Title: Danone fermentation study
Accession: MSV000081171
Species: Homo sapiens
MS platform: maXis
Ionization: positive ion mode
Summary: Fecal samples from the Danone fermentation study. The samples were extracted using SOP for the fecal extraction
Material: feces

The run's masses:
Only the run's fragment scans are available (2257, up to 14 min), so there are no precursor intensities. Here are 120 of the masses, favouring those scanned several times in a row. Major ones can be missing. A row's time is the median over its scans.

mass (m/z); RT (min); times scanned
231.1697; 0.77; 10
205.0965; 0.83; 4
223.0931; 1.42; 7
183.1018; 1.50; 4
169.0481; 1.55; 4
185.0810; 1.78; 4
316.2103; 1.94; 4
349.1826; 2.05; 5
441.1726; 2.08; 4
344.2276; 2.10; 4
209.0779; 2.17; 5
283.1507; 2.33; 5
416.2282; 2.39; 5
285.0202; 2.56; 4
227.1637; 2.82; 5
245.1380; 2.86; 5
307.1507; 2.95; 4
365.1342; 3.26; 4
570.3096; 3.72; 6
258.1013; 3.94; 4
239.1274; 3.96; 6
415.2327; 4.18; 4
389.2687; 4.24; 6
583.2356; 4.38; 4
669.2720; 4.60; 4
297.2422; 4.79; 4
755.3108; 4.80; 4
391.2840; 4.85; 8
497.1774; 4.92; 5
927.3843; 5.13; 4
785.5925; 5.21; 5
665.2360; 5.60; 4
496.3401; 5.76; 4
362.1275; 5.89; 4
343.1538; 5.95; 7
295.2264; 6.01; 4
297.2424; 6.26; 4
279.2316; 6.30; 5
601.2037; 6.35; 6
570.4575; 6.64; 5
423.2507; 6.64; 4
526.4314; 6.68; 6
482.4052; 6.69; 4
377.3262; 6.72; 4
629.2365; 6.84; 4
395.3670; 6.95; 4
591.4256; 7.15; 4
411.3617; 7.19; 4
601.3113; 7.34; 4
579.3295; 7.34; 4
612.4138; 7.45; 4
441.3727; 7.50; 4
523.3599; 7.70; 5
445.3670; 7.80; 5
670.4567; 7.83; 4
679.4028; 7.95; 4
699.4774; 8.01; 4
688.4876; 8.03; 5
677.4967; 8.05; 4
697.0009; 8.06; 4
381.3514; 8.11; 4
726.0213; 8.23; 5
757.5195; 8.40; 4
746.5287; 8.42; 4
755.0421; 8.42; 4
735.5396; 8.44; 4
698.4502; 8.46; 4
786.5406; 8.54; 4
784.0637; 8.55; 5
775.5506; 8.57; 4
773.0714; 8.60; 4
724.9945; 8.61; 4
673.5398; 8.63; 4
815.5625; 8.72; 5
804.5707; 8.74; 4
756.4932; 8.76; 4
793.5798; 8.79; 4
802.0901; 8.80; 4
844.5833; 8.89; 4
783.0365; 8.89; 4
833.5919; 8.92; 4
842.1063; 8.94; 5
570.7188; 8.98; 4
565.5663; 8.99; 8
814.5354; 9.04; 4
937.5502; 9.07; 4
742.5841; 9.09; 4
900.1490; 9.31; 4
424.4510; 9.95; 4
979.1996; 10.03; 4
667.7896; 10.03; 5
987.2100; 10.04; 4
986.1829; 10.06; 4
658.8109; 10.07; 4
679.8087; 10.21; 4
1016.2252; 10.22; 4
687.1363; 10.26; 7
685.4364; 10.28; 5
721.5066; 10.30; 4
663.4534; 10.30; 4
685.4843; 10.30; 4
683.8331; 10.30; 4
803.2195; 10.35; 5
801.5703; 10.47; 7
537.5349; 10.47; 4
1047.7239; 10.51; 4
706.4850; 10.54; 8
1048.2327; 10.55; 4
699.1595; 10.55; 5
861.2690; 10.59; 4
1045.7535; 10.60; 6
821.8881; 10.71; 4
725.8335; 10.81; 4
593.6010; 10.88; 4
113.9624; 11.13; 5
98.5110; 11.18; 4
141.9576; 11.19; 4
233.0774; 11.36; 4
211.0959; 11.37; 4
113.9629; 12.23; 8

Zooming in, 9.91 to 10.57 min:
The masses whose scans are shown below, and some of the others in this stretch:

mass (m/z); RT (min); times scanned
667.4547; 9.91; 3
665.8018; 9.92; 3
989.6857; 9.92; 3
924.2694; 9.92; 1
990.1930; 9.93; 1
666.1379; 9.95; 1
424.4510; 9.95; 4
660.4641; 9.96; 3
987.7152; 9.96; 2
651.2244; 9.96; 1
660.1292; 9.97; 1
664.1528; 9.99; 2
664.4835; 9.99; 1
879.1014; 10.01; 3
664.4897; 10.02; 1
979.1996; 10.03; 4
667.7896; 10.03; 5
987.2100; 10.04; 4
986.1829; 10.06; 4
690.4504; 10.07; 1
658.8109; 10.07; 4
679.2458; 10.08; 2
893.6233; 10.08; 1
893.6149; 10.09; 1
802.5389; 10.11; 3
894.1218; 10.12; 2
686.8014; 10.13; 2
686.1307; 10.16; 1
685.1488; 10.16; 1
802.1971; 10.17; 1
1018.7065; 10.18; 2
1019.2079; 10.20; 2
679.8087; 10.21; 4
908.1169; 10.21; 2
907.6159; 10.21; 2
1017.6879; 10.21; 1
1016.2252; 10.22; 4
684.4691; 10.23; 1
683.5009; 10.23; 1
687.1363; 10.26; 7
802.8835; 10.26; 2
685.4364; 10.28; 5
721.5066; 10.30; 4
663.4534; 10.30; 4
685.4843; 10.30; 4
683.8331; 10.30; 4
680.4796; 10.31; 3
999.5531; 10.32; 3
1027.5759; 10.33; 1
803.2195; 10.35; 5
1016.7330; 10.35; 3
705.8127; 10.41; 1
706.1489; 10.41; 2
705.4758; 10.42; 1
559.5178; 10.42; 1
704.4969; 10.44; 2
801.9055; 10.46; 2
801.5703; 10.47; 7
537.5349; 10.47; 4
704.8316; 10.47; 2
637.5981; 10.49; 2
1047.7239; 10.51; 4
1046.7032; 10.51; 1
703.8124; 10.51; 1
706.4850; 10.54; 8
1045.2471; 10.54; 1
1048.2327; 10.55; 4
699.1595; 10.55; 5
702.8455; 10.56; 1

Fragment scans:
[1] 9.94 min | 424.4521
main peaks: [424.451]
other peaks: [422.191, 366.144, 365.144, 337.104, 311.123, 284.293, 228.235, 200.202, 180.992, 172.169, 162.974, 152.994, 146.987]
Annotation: By mass alone: 172.169 C10H22NO+.

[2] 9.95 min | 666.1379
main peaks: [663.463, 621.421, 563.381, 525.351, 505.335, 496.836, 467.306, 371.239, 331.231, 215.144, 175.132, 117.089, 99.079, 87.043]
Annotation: Reads as inorganic or metal-containing ion. A better scan would help confirm this.

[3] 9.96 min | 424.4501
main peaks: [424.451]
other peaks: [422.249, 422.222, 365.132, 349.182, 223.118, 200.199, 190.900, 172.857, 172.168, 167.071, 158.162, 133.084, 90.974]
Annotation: Best ion formula, uncertain: C28H58NO+.

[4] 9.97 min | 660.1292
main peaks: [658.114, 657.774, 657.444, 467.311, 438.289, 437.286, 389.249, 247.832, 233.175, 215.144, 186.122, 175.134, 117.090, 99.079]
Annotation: By mass alone: 117.090 C6H13O2+.

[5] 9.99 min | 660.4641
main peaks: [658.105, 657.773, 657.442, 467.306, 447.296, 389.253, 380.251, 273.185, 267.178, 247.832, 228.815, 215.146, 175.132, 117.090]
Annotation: Unknown.

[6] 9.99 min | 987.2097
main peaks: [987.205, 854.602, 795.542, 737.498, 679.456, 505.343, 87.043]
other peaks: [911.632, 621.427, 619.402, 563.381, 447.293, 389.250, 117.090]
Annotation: By mass alone: 117.090 C6H13O2+.

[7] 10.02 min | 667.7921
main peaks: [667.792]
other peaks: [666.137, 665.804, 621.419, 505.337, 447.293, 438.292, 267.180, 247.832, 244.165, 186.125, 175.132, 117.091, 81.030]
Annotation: Reads as inorganic or metal-containing ion. A better scan would help confirm this.

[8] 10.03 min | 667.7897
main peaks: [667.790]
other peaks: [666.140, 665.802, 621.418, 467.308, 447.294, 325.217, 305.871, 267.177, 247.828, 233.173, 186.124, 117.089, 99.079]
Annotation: Reads as inorganic or metal-containing ion. A better scan would help confirm this.

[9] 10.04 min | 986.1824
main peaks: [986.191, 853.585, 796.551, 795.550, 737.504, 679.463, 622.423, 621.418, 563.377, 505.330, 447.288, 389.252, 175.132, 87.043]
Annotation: By mass alone: 87.043 C4H7O2+.

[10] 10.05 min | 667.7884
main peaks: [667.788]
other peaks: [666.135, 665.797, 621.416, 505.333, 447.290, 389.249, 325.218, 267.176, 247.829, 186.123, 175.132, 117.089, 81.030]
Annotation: Reads as inorganic or metal-containing ion. A better scan would help confirm this.

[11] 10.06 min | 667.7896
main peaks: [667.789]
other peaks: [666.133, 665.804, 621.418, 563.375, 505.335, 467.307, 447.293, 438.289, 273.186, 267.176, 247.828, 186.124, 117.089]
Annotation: Reads as inorganic or metal-containing ion. A better scan would help confirm this.

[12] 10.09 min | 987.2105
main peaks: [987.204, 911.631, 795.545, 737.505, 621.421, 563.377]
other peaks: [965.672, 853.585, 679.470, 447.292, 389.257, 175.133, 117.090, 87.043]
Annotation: By mass alone: 117.090 C6H13O2+, 87.043 C4H7O2+.

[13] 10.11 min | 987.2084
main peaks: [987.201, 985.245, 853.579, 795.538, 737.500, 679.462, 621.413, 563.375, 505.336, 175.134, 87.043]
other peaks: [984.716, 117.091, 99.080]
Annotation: By mass alone: 117.091 C6H13O2+, 99.080 C6H11O+, 87.043 C4H7O2+.

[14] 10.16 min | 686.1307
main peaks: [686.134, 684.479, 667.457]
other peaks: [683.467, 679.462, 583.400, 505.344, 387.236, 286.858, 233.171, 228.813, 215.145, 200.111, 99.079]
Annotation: No confident match or formula.

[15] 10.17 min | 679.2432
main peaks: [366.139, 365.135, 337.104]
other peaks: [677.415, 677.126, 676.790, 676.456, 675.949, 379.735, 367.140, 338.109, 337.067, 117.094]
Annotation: Best ion formula, uncertain: C35H35N8O5S+. A better scan would help confirm this.
Possible structures for C35H34N8O5S [M+H]+ (probability):
[C-]#[N+]C(=Cc1cc2c(s1)-c1ccc(N(C)CCOC(=O)NCc3ccc(COc4nc(N)nc5nc[nH]c45)cc3)cc1C2(C)C)C(=O)OC (0.13)
COC(=O)C(C#N)=Cc1cc2c(s1)-c1ccc(N(C)CCOC(=O)NCc3ccc(COc4nc(N)nc5nc[nH]c45)cc3)cc1C2(C)C (0.06)
not listed (0.81)

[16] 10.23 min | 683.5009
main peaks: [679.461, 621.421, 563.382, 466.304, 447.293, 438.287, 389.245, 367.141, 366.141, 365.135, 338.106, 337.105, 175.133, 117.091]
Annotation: By mass alone: 117.091 C6H13O2+.

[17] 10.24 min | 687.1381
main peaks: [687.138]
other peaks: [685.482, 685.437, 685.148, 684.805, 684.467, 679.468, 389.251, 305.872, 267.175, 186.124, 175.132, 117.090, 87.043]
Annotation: By mass alone: 87.043 C4H7O2+.

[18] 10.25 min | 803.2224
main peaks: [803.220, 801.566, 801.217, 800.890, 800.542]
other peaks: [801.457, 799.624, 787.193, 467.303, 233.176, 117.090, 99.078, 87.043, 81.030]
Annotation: By mass alone: 117.090 C6H13O2+, 87.043 C4H7O2+.

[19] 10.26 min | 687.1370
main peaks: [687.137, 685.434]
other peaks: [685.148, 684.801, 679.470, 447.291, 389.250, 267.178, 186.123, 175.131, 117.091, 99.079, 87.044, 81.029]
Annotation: By mass alone: 117.091 C6H13O2+, 87.044 C4H7O2+.

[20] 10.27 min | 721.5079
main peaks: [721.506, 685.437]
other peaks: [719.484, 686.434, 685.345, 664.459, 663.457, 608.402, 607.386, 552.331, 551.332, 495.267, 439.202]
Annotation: Best ion formula, uncertain: C44H70N2O4P+. This ion alone may not settle the call. Much of the strong signal is not assigned to this ion.

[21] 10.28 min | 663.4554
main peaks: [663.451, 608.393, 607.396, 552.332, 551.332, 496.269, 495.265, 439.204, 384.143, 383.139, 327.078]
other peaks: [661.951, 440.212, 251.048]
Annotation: Ion formula C42H64O4P+; adduct and structure open. A better scan would help confirm this.
Peaks:
383.139: C22H24O4P+
495.265: C30H40O4P+
552.332: C34H49O4P+•
608.393: C38H57O4P+•
663.451: precursor

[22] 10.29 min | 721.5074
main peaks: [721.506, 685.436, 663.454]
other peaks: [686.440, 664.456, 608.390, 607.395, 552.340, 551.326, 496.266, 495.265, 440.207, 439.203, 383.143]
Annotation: Best ion formula, uncertain: C44H70N2O4P+. This ion alone may not settle the call. Much of the strong signal is not assigned to this ion.

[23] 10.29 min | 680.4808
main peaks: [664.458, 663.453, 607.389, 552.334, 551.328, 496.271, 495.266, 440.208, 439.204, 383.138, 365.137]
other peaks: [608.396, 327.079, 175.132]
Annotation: Best ion formula, uncertain: C42H67NO4P+.

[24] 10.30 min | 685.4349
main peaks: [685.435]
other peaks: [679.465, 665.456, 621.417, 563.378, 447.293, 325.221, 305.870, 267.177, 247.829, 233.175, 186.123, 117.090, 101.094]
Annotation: Best ion formula, uncertain: C42H63NaO4P+. This ion alone may not settle the call.

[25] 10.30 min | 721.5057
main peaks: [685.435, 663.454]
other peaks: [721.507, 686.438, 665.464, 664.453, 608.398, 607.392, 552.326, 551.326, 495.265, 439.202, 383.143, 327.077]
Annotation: Best ion formula, uncertain: C44H70N2O4P+. This ion alone may not settle the call. Much of the strong signal is not assigned to this ion.

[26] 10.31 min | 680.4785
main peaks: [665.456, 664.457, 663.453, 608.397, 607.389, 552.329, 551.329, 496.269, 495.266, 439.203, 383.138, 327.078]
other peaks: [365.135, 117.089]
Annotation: Best ion formula, uncertain: C42H67NO4P+.

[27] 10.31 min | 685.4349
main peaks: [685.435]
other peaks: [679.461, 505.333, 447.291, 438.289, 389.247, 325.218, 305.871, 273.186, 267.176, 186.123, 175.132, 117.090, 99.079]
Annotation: Best ion formula, uncertain: C42H63NaO4P+. This ion alone may not settle the call.

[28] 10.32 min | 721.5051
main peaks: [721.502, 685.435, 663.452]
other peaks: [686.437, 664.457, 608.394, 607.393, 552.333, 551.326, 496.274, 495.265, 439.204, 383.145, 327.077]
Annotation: Best ion formula, uncertain: C44H70N2O4P+. This ion alone may not settle the call. Much of the strong signal is not assigned to this ion.

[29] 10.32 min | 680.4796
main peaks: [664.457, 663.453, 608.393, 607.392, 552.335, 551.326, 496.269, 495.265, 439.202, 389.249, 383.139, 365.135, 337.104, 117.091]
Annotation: Best ion formula, uncertain: C42H67NO4P+.

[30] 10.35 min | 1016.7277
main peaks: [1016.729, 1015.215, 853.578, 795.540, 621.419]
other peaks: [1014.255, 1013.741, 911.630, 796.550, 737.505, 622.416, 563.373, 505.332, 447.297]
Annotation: No annotation.

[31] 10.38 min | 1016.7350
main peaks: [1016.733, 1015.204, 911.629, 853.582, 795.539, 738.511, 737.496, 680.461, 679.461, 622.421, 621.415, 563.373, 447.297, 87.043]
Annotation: By mass alone: 87.043 C4H7O2+.

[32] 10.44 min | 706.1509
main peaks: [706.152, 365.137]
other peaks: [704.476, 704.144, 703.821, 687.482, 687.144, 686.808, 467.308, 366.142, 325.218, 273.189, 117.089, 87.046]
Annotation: Unassigned.

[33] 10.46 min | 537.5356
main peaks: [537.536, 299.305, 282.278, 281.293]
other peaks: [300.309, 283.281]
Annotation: [M+H]+ of C34H68N2O2; a weak lead is N-[2-(hexadecanoylamino)ethyl]hexadecanamide, CCCCCCCCCCCCCCCC(=O)NCCNC(=O)CCCCCCCCCCCCCCC or something close to it. Likely class: Fatty Acyls.
Peaks:
281.293: C18H37N2+
282.278: C18H36NO+
299.305: C18H39N2O+
537.536: precursor

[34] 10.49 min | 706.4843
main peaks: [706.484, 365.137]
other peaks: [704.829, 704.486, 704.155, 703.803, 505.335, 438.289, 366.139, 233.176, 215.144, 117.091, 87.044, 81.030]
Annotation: By mass alone: 117.091 C6H13O2+, 87.044 C4H7O2+.

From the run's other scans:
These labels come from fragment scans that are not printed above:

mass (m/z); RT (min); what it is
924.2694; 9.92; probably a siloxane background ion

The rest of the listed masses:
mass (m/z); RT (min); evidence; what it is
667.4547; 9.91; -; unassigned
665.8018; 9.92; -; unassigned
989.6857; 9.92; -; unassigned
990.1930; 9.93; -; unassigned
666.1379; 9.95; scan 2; probably an inorganic or metal-containing ion
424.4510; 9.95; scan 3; tentatively C28H58NO+
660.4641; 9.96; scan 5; unassigned
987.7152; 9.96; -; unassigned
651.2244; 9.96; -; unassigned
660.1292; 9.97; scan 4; unassigned
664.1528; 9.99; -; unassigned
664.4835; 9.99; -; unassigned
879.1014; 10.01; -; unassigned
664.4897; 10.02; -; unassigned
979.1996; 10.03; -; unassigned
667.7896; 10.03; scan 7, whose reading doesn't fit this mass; unassigned
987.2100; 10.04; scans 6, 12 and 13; unassigned
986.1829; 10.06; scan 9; unassigned
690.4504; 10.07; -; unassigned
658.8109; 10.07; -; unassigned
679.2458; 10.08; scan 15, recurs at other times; tentatively C35H35N8O5S+ (perhaps background, or a peak's tail)
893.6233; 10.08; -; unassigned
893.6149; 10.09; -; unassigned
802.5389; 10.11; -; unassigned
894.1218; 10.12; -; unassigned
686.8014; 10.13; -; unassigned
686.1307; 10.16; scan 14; unassigned
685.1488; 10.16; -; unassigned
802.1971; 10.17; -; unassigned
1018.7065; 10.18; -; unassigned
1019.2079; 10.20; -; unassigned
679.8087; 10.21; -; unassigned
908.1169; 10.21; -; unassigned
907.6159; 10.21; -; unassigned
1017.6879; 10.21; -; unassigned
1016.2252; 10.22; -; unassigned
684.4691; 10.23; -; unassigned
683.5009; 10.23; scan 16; unassigned
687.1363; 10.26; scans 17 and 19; unassigned
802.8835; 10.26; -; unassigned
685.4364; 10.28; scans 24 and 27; tentatively C42H63NaO4P+
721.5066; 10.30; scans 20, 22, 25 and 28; tentatively C44H70N2O4P+ (the spectrum may be mixed)
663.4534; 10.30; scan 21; probably C42H64O4P+
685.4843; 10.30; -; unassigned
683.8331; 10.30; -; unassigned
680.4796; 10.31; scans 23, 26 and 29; tentatively C42H67NO4P+
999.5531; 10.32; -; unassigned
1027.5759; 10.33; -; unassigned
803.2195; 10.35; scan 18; unassigned
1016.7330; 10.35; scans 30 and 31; unassigned
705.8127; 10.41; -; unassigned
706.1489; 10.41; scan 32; unassigned
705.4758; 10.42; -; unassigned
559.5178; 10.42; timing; probably [M+Na]+ of the molecule that gives 537.5349 (tentatively N-[2-(hexadecanoylamino)ethyl]hexadecanamide or an isomer), usually a lab contaminant
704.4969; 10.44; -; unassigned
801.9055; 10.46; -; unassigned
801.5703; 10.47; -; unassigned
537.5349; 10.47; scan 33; tentatively N-[2-(hexadecanoylamino)ethyl]hexadecanamide or an isomer, C34H68N2O2 [M+H]+, usually a lab contaminant
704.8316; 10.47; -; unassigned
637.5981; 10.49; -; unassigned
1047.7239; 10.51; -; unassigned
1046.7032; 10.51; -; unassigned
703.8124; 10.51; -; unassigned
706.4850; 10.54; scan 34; unassigned
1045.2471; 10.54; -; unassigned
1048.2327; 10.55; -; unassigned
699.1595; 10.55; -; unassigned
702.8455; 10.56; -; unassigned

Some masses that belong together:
- At 10.47 min, 2 masses probably come from one molecule, tentatively N-[2-(hexadecanoylamino)ethyl]hexadecanamide or an isomer (C34H68N2O2), usually a lab contaminant: 537.5349 [M+H]+ and 559.5178 [M+Na]+.